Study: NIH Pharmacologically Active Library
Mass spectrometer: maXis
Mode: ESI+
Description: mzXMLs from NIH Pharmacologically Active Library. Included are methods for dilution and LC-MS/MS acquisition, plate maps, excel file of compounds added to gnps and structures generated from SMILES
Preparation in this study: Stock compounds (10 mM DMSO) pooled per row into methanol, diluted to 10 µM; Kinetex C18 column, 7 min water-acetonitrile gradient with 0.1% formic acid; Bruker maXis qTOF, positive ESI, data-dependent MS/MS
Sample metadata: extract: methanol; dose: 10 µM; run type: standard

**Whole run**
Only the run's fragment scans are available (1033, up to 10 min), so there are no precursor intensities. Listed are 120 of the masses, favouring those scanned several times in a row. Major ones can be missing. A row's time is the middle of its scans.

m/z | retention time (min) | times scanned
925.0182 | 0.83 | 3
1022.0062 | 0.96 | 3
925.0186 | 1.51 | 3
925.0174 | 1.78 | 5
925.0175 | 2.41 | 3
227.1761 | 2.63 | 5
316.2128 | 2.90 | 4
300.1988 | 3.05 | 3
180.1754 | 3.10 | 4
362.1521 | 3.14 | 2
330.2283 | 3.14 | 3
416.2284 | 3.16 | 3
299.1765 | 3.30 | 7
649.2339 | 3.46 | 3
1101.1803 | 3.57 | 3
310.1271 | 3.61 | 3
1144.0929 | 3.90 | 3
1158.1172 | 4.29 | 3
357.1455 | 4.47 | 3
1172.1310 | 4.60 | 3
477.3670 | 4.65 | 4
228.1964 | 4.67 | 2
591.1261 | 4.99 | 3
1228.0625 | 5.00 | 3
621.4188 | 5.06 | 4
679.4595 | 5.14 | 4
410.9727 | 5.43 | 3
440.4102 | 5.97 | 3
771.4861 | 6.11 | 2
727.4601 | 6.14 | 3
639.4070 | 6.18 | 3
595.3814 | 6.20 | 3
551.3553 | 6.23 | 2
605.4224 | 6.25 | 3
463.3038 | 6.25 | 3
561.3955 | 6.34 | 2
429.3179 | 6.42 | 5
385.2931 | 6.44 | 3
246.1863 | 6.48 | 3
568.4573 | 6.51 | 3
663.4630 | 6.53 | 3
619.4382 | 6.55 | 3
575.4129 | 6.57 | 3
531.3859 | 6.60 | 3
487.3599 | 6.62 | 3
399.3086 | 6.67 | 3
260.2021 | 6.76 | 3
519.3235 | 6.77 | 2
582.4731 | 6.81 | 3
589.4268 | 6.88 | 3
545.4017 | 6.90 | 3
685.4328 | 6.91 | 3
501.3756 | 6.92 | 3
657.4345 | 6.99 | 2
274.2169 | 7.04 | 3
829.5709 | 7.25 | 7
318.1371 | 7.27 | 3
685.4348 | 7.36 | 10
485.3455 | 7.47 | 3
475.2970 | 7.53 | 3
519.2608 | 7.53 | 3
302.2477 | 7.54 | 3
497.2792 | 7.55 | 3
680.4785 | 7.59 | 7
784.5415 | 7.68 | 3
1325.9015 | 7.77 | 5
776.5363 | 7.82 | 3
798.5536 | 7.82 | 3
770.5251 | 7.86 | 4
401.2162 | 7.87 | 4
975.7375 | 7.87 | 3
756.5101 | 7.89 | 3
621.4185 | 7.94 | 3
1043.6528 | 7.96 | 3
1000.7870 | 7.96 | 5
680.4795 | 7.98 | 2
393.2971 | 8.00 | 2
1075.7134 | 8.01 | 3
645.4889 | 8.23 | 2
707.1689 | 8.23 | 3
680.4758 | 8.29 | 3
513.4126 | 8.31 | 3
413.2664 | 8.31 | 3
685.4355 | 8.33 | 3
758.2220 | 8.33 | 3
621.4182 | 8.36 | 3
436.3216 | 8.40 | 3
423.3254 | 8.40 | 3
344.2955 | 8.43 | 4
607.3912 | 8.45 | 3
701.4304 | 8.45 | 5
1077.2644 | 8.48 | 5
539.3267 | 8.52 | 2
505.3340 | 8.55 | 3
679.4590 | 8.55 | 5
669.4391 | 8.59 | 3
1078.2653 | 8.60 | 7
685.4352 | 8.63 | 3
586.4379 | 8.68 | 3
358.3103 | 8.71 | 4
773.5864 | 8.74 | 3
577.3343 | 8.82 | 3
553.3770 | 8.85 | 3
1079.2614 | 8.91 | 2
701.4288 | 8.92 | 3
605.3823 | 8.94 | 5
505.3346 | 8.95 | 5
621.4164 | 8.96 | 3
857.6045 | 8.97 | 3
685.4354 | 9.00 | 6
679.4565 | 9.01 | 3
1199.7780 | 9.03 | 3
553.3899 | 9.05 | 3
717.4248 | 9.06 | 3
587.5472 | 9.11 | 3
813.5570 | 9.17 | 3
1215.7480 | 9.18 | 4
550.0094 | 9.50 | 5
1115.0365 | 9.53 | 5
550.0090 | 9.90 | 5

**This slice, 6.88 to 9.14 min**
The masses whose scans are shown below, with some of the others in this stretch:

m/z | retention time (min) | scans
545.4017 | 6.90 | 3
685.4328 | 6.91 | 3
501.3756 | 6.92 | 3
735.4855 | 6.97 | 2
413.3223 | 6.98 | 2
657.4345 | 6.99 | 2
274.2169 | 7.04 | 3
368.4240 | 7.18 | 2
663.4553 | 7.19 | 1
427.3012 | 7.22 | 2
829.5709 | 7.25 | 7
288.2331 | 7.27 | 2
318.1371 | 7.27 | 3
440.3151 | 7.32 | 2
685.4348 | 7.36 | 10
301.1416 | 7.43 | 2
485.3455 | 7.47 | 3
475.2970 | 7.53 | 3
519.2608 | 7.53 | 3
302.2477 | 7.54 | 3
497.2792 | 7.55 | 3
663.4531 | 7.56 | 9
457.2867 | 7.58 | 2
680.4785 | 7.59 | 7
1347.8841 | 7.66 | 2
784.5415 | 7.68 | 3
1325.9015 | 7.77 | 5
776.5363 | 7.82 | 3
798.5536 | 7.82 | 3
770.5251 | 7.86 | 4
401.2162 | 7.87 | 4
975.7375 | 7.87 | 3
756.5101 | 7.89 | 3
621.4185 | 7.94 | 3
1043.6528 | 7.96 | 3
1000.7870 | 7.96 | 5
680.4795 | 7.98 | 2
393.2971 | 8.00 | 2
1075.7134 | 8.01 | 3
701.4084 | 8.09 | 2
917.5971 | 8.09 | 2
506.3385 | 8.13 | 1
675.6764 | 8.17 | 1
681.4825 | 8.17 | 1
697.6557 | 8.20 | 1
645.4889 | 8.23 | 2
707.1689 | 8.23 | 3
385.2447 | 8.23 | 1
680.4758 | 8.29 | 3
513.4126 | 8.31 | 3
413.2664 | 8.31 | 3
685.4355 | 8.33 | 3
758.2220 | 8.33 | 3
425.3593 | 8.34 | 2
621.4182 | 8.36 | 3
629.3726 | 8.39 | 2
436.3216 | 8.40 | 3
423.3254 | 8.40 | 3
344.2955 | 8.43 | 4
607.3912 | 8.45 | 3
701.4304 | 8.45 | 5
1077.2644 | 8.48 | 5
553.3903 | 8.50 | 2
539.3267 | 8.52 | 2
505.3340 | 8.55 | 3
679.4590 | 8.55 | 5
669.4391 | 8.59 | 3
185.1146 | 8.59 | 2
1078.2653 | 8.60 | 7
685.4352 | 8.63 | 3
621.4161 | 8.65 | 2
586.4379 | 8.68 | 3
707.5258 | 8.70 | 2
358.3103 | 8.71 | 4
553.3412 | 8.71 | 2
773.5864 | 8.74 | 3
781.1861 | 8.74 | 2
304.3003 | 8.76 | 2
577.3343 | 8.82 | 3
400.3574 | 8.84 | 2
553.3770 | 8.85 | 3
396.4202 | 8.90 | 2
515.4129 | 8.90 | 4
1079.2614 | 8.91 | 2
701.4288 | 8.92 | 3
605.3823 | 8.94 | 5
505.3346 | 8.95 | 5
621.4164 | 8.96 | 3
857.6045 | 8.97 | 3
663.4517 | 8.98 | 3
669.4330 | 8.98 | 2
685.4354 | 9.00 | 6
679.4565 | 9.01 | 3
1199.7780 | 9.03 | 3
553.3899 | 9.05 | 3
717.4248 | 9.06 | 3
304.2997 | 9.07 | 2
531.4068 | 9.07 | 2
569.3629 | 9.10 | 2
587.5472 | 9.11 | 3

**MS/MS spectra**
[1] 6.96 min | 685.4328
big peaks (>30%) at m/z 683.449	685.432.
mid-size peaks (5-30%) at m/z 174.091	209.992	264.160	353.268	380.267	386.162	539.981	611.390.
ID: Best ion formula, uncertain: C42H63NaO4P+. Another ion of the same compound would help confirm this.

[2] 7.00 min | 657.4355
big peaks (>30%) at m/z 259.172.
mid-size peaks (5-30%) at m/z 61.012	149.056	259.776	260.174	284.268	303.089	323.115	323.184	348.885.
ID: Best ion formula, uncertain: C39H61O8+. A better scan would help confirm this. Some main peaks are unassigned, so the spectrum may be mixed.

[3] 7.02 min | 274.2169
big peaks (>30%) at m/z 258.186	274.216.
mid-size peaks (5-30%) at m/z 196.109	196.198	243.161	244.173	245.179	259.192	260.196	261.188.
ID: Likely formula C18H27NO ([M+H]+, ion C18H28NO+). A better scan would help confirm this.
Ranked candidates for C18H27NO [M+H]+:
5,7-ditert-butyl-2-propan-2-yl-1,3-benzoxazole, CC(C)c1nc2cc(C(C)(C)C)cc(C(C)(C)C)c2o1, p=25%
CC(C)(C)c1cc(C2=NCCC2)cc(C(C)(C)C)c1O (in silico), p=12%
4,7-ditert-butyl-5-propan-2-ylfuro[2,3-c]pyridine, CC(C)c1nc(C(C)(C)C)c2occc2c1C(C)(C)C, p=3%
none of these, p=60%
Annotated peaks:
258.186: C17H24NO+ (loss of CH4)
274.216: C18H28NO+ (precursor)

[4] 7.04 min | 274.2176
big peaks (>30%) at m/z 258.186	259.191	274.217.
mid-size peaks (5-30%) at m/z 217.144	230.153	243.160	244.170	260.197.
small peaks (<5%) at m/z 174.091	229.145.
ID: Likely formula C18H27NO ([M+H]+, ion C18H28NO+). A better scan would help confirm this.
Ranked candidates for C18H27NO [M+H]+:
5,7-ditert-butyl-2-propan-2-yl-1,3-benzoxazole, CC(C)c1nc2cc(C(C)(C)C)cc(C(C)(C)C)c2o1, p=25%
CC(C)(C)c1cc(C2=NCCC2)cc(C(C)(C)C)c1O (in silico), p=12%
4,7-ditert-butyl-5-propan-2-ylfuro[2,3-c]pyridine, CC(C)c1nc(C(C)(C)C)c2occc2c1C(C)(C)C, p=3%
none of these, p=60%
Annotated peaks:
174.091: C11H12NO+
230.153: C15H20NO+ (loss of C3H8)
244.170: C16H22NO+ (loss of C2H6)
258.186: C17H24NO+ (loss of CH4)
274.217: C18H28NO+ (precursor)

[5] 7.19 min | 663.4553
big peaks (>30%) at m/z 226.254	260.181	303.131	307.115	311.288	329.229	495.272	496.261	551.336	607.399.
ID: Composition C42H64O4P+; not identified further. A better scan would help confirm this. Some main peaks are unassigned, so the spectrum may be mixed.

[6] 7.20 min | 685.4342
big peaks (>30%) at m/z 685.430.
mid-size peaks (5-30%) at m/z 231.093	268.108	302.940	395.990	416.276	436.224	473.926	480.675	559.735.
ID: Best ion formula, uncertain: C42H63NaO4P+. Another ion of the same compound would help confirm this.

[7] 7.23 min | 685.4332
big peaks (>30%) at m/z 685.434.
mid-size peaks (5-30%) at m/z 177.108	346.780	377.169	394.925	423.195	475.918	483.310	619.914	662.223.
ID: Composition C42H63NaO4P+; not identified further. Another ion of the same compound would help confirm this.

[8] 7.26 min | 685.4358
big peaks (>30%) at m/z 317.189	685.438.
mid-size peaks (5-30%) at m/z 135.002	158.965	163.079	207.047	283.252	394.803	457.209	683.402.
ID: Composition C42H63NaO4P+; not identified further. Another ion of the same compound would help confirm this.

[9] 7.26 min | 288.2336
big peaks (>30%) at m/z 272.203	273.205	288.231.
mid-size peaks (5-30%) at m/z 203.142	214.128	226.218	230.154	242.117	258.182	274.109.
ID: Best ion formula, uncertain: C19H30NO+. A better scan would help confirm this.

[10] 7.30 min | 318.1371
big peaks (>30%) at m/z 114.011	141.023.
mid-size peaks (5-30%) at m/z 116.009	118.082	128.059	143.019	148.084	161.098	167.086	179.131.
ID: Best ion formula, uncertain: C17H21ClN3O+.
Ranked candidates for C17H20ClN3O [M+H]+:
Cc1cc(N=Nc2ccc(Cl)cc2N)c(O)c(C(C)(C)C)c1 (in silico), p=11%
Cc1cc(N2Nc3ccc(Cl)cc3N2)c(O)c(C(C)(C)C)c1, p=9%
Cc1cc(N=Nc2cc(Cl)ccc2N)c(O)c(C(C)(C)C)c1, p=5%
none of these, p=75%
Annotated peaks:
114.011: C5H5ClN+
141.023: C6H6ClN2+
167.086: C13H11+

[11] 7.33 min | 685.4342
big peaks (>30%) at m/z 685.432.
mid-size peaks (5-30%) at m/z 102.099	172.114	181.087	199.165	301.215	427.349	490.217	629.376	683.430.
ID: Best ion formula, uncertain: C42H63NaO4P+. Another ion of the same compound would help confirm this.

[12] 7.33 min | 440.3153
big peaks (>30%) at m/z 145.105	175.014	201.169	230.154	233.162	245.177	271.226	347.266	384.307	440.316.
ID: Best ion formula, uncertain: C28H42NO3+. A better scan would help confirm this.

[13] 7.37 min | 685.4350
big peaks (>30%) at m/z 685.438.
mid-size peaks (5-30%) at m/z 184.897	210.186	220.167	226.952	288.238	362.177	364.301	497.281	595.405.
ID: Composition C42H63NaO4P+; not identified further. Another ion of the same compound would help confirm this.

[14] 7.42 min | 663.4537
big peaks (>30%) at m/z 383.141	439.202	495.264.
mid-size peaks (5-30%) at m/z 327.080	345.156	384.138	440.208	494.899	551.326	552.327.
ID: Composition C42H64O4P+; not identified further.

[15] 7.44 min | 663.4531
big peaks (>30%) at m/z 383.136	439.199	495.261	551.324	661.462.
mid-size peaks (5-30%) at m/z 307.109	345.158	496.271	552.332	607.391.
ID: Composition C42H64O4P+; not identified further.

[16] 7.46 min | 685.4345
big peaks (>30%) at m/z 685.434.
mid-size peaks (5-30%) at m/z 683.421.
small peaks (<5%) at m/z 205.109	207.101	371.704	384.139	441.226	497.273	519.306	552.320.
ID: Composition C42H63NaO4P+; not identified further. Another ion of the same compound would help confirm this.

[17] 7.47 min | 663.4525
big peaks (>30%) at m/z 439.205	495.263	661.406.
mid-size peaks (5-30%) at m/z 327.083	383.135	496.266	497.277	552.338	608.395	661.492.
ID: Composition C42H64O4P+; not identified further.

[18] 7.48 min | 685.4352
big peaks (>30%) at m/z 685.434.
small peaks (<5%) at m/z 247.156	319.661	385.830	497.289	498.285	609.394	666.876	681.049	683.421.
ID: Composition C42H63NaO4P+; not identified further. Another ion of the same compound would help confirm this.

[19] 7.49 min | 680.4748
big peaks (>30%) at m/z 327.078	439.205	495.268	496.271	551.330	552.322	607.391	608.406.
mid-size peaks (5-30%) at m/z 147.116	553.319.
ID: Best ion formula, uncertain: C42H67NO4P+. A better scan would help confirm this.
Annotated peaks:
147.116: C11H15+
439.205: C26H32O4P+
495.268: C30H40O4P+
551.330: C34H48O4P+
552.322: C33H47NO4P+
607.391: C38H56O4P+ (loss of C4H11N)

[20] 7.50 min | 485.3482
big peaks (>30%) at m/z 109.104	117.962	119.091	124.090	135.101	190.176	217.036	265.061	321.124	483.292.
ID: Best ion formula, uncertain: C27H49O7+. Some main peaks are unassigned, so the spectrum may be mixed.

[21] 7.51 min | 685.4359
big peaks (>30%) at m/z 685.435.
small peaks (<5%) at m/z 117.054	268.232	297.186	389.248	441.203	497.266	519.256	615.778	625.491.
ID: Composition C42H63NaO4P+; not identified further. Another ion of the same compound would help confirm this.

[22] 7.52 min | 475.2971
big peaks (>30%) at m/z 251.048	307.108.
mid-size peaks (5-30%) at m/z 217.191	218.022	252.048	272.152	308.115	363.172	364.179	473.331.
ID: Best ion formula, uncertain: C28H44O4P+.

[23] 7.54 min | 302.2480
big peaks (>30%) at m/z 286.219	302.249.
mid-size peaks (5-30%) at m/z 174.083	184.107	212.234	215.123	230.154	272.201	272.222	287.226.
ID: Best ion formula, uncertain: C20H32NO+.

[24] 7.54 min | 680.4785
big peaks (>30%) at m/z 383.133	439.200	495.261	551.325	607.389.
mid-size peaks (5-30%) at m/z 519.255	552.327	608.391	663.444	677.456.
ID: Best ion formula, uncertain: C42H67NO4P+. A better scan would help confirm this.
Annotated peaks:
439.200: C26H32O4P+
495.261: C30H40O4P+
551.325: C34H48O4P+
607.389: C38H56O4P+ (loss of C4H11N)
663.444: C42H64O4P+ (loss of NH3)

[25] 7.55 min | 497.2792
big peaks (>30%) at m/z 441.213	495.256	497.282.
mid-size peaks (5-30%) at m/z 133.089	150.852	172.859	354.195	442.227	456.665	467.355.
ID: Tentatively bis(2,4-ditert-butylphenyl) hydrogen phosphate, CC(C)(C)c1ccc(OP(=O)(O)Oc2ccc(C(C)(C)C)cc2C(C)(C)C)c(C(C)(C)C)c1 (C28H43O4P, [M+Na]+). Likely class: Organic phosphoric acids and derivatives. Another ion of the same compound would help confirm this.
Annotated peaks:
441.213: C24H35NaO4P+ (loss of C4H8)
497.282: C28H43NaO4P+ (precursor)

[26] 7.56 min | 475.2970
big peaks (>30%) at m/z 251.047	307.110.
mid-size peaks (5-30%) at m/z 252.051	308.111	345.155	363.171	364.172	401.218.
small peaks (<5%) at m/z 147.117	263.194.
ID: Comes out with scan 25, and together they fit one molecule, C28H43O4P, as [M+Na]+ there and [M+H]+ here. Tentatively bis(2,4-ditert-butylphenyl) hydrogen phosphate, CC(C)(C)c1ccc(OP(=O)(O)Oc2ccc(C(C)(C)C)cc2C(C)(C)C)c(C(C)(C)C)c1 (C28H43O4P, [M+H]+). Likely class: Organic phosphoric acids and derivatives.
Ranked candidates for C28H43O4P [M+H]+:
bis(2,4-ditert-butylphenyl) hydrogen phosphate, CC(C)(C)c1ccc(OP(=O)(O)Oc2ccc(C(C)(C)C)cc2C(C)(C)C)c(C(C)(C)C)c1, p=68%
none of these, p=32%
Annotated peaks:
147.117: C11H15+
307.110: C16H20O4P+
363.171: C20H28O4P+

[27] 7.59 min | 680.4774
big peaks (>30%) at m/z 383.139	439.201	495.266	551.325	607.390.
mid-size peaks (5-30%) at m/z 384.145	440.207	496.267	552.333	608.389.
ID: Composition C42H67NO4P+; not identified further. Likely class: Organic phosphoric acids and derivatives.
Annotated peaks:
383.139: C22H24O4P+
439.201: C26H32O4P+
495.266: C30H40O4P+
551.325: C34H48O4P+
607.390: C38H56O4P+ (loss of C4H11N)
608.389: C37H55NO4P+ (loss of C5H12)

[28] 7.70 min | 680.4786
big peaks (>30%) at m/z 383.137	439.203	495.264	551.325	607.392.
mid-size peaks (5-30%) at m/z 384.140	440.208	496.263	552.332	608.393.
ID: Composition C42H67NO4P+; not identified further. Likely class: Organic phosphoric acids and derivatives.
Annotated peaks:
383.137: C22H24O4P+
439.203: C26H32O4P+
495.264: C30H40O4P+
496.263: C29H39NO4P+
551.325: C34H48O4P+
607.392: C38H56O4P+ (loss of C4H11N)

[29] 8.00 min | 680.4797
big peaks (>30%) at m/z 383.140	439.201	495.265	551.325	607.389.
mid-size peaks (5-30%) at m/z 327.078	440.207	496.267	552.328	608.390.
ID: Composition C42H67NO4P+; not identified further. Likely class: Organic phosphoric acids and derivatives.
Annotated peaks:
383.140: C22H24O4P+
439.201: C26H32O4P+
495.265: C30H40O4P+
551.325: C34H48O4P+
552.328: C33H47NO4P+
607.389: C38H56O4P+ (loss of C4H11N)

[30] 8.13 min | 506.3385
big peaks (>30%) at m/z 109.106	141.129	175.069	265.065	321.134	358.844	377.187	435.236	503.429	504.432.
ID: Best ion formula, uncertain: C29H49NO4P+. A better scan would help confirm this. Some main peaks are unassigned, so the spectrum may be mixed.

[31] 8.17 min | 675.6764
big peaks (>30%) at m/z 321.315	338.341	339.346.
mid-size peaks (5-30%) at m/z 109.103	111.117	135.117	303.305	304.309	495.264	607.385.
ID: Composition C44H87N2O2+; not identified further. Likely class: Fatty Acyls.
Annotated peaks:
109.103: C8H13+
111.117: C8H15+
135.117: C10H15+
303.305: C22H39+
321.315: C22H41O+
338.341: C22H44NO+

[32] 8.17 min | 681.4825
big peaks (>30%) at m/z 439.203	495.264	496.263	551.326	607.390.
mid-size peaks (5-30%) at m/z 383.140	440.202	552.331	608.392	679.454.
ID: Best ion formula, uncertain: C42H67NO4P+. The selected precursor is its M+1 isotope peak.

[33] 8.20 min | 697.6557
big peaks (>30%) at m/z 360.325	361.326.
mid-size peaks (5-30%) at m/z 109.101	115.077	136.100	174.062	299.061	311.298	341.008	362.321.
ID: Best ion formula, uncertain: C44H86N2NaO2+. A better scan would help confirm this.

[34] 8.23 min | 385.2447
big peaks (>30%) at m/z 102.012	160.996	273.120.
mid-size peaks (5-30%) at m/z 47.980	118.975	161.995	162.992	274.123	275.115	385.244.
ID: Likely formula C19H36N4S2 ([M+H]+, ion C19H37N4S2+).
Ranked candidates for C19H36N4S2 [M+H]+:
4,6-bis(octylsulfanyl)-1,3,5-triazin-2-amine, CCCCCCCCSc1nc(N)nc(SCCCCCCCC)n1, p=37%
6-(dioctylamino)-1H-1,3,5-triazine-2,4-dithione, CCCCCCCCN(CCCCCCCC)c1nc(=S)[nH]c(=S)[nH]1, p=11%
6-[bis(2-ethylhexyl)amino]-1H-1,3,5-triazine-2,4-dithione, CCCCC(CC)CN(CC(CC)CCCC)c1nc(=S)[nH]c(=S)[nH]1, p=8%
CCCCC(CC)CSc1nc(N)nc(SCC(CC)CCCC)n1 (in silico), p=6%
none of these, p=38%
Annotated peaks:
273.120: C11H21N4S2+
385.244: C19H37N4S2+ (precursor)

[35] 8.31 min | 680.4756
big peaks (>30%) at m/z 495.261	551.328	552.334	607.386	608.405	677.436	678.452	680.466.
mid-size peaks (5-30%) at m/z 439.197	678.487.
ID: Best ion formula, uncertain: C42H67NO4P+. A better scan would help confirm this.

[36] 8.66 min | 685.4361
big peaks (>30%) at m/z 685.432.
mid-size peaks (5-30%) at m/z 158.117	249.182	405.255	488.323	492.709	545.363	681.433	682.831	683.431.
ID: Best ion formula, uncertain: C42H63NaO4P+. Another ion of the same compound would help confirm this.

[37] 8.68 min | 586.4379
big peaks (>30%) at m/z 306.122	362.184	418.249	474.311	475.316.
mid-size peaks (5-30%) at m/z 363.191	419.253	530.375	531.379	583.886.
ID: Likely formula C36H60NO3P ([M+H]+, ion C36H61NO3P+). Likely class: Benzene and substituted derivatives.
Ranked candidates for C36H60NO3P [M+H]+:
CCCCN(CCCC)P(=O)(Oc1ccc(C(C)(C)C)cc1C(C)(C)C)Oc1ccc(C(C)(C)C)cc1C(C)(C)C (in silico), p=11%
CC(C)(C)c1cc(C(C)(C)C)c(OP(N)(=O)Oc2c(C(C)(C)C)cc(C(C)(C)C)cc2C(C)(C)C)c(C(C)(C)C)c1 (in silico), p=3%
none of these, p=86%
Annotated peaks:
306.122: C16H21NO3P+
362.184: C20H29NO3P+
418.249: C24H37NO3P+
474.311: C28H45NO3P+
530.375: C32H53NO3P+ (loss of C4H8)

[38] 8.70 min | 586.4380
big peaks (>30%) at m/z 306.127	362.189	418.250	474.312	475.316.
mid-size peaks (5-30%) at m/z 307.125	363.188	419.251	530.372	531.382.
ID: Likely formula C36H60NO3P ([M+H]+, ion C36H61NO3P+). Likely class: Benzene and substituted derivatives.
Ranked candidates for C36H60NO3P [M+H]+:
CCCCN(CCCC)P(=O)(Oc1ccc(C(C)(C)C)cc1C(C)(C)C)Oc1ccc(C(C)(C)C)cc1C(C)(C)C (in silico), p=11%
CC(C)(C)c1cc(C(C)(C)C)c(OP(N)(=O)Oc2c(C(C)(C)C)cc(C(C)(C)C)cc2C(C)(C)C)c(C(C)(C)C)c1 (in silico), p=3%
none of these, p=86%
Annotated peaks:
362.189: C20H29NO3P+
418.250: C24H37NO3P+
474.312: C28H45NO3P+
530.372: C32H53NO3P+ (loss of C4H8)

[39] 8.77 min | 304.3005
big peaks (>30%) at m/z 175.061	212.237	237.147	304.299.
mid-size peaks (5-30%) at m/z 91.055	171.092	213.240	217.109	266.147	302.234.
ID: [M]+ of C21H38N; a weak lead is Benzododecinium, CCCCCCCCCCCC[N+](C)(C)Cc1ccccc1 or something close to it. Some main peaks are unassigned, so the spectrum may be mixed.

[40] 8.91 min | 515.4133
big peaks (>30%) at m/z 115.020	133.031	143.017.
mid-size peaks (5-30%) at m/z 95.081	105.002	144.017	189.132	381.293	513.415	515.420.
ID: Best ion formula, uncertain: C30H59O4S+.
Annotated peaks:
105.002: C3H5O2S+
115.020: C5H7OS+
133.031: C5H9O2S+
143.017: C6H7O2S+
189.132: C10H21OS+

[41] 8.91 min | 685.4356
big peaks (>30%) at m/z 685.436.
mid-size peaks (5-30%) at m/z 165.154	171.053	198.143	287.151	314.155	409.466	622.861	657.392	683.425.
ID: Best ion formula, uncertain: C42H63NaO4P+. Another ion of the same compound would help confirm this.

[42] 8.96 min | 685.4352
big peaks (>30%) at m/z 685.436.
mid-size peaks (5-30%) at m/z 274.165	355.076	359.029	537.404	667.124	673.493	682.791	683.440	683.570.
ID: Composition C42H63NaO4P+; not identified further. Another ion of the same compound would help confirm this.

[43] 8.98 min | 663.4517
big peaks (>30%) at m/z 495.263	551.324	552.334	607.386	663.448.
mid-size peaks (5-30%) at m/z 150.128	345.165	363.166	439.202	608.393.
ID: Composition C42H64O4P+; not identified further.
Ranked candidates for C42H63O4P [M+H]+:
Tris(2,4-di-tert-butylphenyl)phosphate, CC(C)(C)c1ccc(OP(=O)(Oc2ccc(C(C)(C)C)cc2C(C)(C)C)Oc2ccc(C(C)(C)C)cc2C(C)(C)C)c(C(C)(C)C)c1, p=43%
tris(2,6-ditert-butylphenyl) phosphate, CC(C)(C)c1cccc(C(C)(C)C)c1OP(=O)(Oc1c(C(C)(C)C)cccc1C(C)(C)C)Oc1c(C(C)(C)C)cccc1C(C)(C)C, p=4%
tris(2,5-ditert-butylphenyl) phosphate, CC(C)(C)c1ccc(C(C)(C)C)c(OP(=O)(Oc2cc(C(C)(C)C)ccc2C(C)(C)C)Oc2cc(C(C)(C)C)ccc2C(C)(C)C)c1, p=3%
none of these, p=50%
Annotated peaks:
345.165: C27H21+
439.202: C26H32O4P+
495.263: C30H40O4P+
551.324: C34H48O4P+
607.386: C38H56O4P+ (loss of C4H8)
663.448: C42H64O4P+ (precursor)

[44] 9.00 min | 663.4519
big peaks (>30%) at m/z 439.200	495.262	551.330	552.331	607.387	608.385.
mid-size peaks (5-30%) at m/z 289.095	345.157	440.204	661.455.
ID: Composition C42H64O4P+; not identified further.

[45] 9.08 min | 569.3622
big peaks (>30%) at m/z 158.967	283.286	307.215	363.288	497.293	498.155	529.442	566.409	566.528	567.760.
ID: Best ion formula, uncertain: C30H58KO5S+. Another ion of the same compound would help confirm this.

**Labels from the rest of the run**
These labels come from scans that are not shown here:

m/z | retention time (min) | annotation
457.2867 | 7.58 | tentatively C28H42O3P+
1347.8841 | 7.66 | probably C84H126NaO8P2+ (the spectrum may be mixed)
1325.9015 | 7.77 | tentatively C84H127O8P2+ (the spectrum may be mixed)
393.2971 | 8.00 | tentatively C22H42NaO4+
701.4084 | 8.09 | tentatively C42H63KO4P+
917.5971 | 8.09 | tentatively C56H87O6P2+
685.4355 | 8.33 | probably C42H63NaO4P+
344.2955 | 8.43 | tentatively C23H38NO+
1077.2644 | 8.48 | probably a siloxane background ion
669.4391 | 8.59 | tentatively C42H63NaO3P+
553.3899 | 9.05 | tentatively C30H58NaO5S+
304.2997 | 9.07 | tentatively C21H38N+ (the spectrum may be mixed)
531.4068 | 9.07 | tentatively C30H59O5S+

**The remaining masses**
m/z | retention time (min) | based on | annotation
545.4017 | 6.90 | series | probably a PEG-type polymer or detergent, in a series with steps of C2H4O
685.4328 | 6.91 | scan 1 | tentatively C42H63NaO4P+
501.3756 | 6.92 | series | probably a PEG-type polymer or detergent, in a series with steps of C2H4O
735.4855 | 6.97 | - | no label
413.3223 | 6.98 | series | probably a PEG-type polymer or detergent, in a series with steps of C2H4O
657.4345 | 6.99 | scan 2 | tentatively C39H61O8+ (the spectrum may be mixed)
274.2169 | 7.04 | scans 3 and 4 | probably C18H27NO [M+H]+
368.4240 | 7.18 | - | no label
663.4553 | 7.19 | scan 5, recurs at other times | probably C42H64O4P+ (the spectrum may be mixed) (perhaps background, or a peak's tail)
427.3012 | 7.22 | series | probably a PEG-type polymer or detergent, in a series with steps of C2H4O
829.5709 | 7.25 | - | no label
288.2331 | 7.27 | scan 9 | tentatively C19H30NO+
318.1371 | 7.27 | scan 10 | tentatively C17H21ClN3O+
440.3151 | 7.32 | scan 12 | tentatively C28H42NO3+
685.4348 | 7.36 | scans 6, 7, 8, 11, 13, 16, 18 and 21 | tentatively C42H63NaO4P+
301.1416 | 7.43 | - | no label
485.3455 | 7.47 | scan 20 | tentatively C27H49O7+ (the spectrum may be mixed)
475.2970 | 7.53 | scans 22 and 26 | tentatively bis(2,4-ditert-butylphenyl) hydrogen phosphate, C28H43O4P [M+H]+, usually a lab contaminant
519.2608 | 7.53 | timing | probably [M+2Na-H]+ of the molecule that gives 475.2970 (C28H43O4P), usually a lab contaminant
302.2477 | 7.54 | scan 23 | tentatively C20H32NO+
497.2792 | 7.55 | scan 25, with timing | probably [M+Na]+ of the molecule that gives 475.2970 (C28H43O4P), usually a lab contaminant
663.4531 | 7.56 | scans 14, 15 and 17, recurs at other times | probably C42H64O4P+ (perhaps background, or a peak's tail)
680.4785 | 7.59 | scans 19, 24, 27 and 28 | tentatively C42H67NO4P+
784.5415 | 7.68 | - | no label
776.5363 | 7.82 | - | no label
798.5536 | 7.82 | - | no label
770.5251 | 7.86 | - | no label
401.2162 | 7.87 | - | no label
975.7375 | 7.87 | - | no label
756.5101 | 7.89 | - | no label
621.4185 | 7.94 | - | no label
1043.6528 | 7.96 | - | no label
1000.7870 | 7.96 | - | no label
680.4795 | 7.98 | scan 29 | C42H67NO4P+
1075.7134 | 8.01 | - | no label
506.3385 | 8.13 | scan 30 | tentatively C29H49NO4P+ (the spectrum may be mixed)
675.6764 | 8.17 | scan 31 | C44H87N2O2+
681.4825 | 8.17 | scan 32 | perhaps an isotope peak of C42H67NO4P+
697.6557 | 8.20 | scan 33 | tentatively C44H86N2NaO2+
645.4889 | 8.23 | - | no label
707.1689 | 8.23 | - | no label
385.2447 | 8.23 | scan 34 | probably C19H36N4S2 [M+H]+
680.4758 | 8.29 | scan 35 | tentatively C42H67NO4P+
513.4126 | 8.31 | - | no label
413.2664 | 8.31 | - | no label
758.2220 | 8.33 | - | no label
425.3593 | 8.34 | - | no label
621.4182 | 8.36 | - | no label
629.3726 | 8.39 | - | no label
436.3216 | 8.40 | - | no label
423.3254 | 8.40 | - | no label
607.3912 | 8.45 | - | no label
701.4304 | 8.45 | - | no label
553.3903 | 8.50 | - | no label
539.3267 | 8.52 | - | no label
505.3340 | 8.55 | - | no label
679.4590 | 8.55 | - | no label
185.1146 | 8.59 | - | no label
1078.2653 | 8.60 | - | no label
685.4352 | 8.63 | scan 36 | tentatively C42H63NaO4P+
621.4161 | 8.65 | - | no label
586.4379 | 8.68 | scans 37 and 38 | probably C36H60NO3P [M+H]+
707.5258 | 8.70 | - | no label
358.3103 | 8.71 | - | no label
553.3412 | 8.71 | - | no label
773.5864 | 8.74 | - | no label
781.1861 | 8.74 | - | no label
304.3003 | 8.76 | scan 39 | tentatively Benzododecinium or an isomer, C21H38N [M]+ (the spectrum may be mixed), usually a lab contaminant
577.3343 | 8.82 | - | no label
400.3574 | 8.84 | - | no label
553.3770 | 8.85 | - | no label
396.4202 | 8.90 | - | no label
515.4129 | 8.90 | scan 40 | tentatively C30H59O4S+
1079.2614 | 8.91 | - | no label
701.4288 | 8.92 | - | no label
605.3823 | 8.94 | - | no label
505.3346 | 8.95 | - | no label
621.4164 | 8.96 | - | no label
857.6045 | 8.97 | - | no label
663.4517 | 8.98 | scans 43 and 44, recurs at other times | C42H64O4P+ (perhaps background, or a peak's tail)
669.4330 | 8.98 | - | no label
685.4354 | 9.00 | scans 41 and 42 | tentatively C42H63NaO4P+
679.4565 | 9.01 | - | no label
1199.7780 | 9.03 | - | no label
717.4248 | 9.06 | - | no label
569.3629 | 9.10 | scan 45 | tentatively C30H58KO5S+
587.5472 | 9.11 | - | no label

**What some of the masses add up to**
- At 7.53 min, 3 masses probably come from one molecule, tentatively bis(2,4-ditert-butylphenyl) hydrogen phosphate (C28H43O4P), usually a lab contaminant: 475.2970 [M+H]+, 497.2792 [M+Na]+ and 519.2608 [M+2Na-H]+.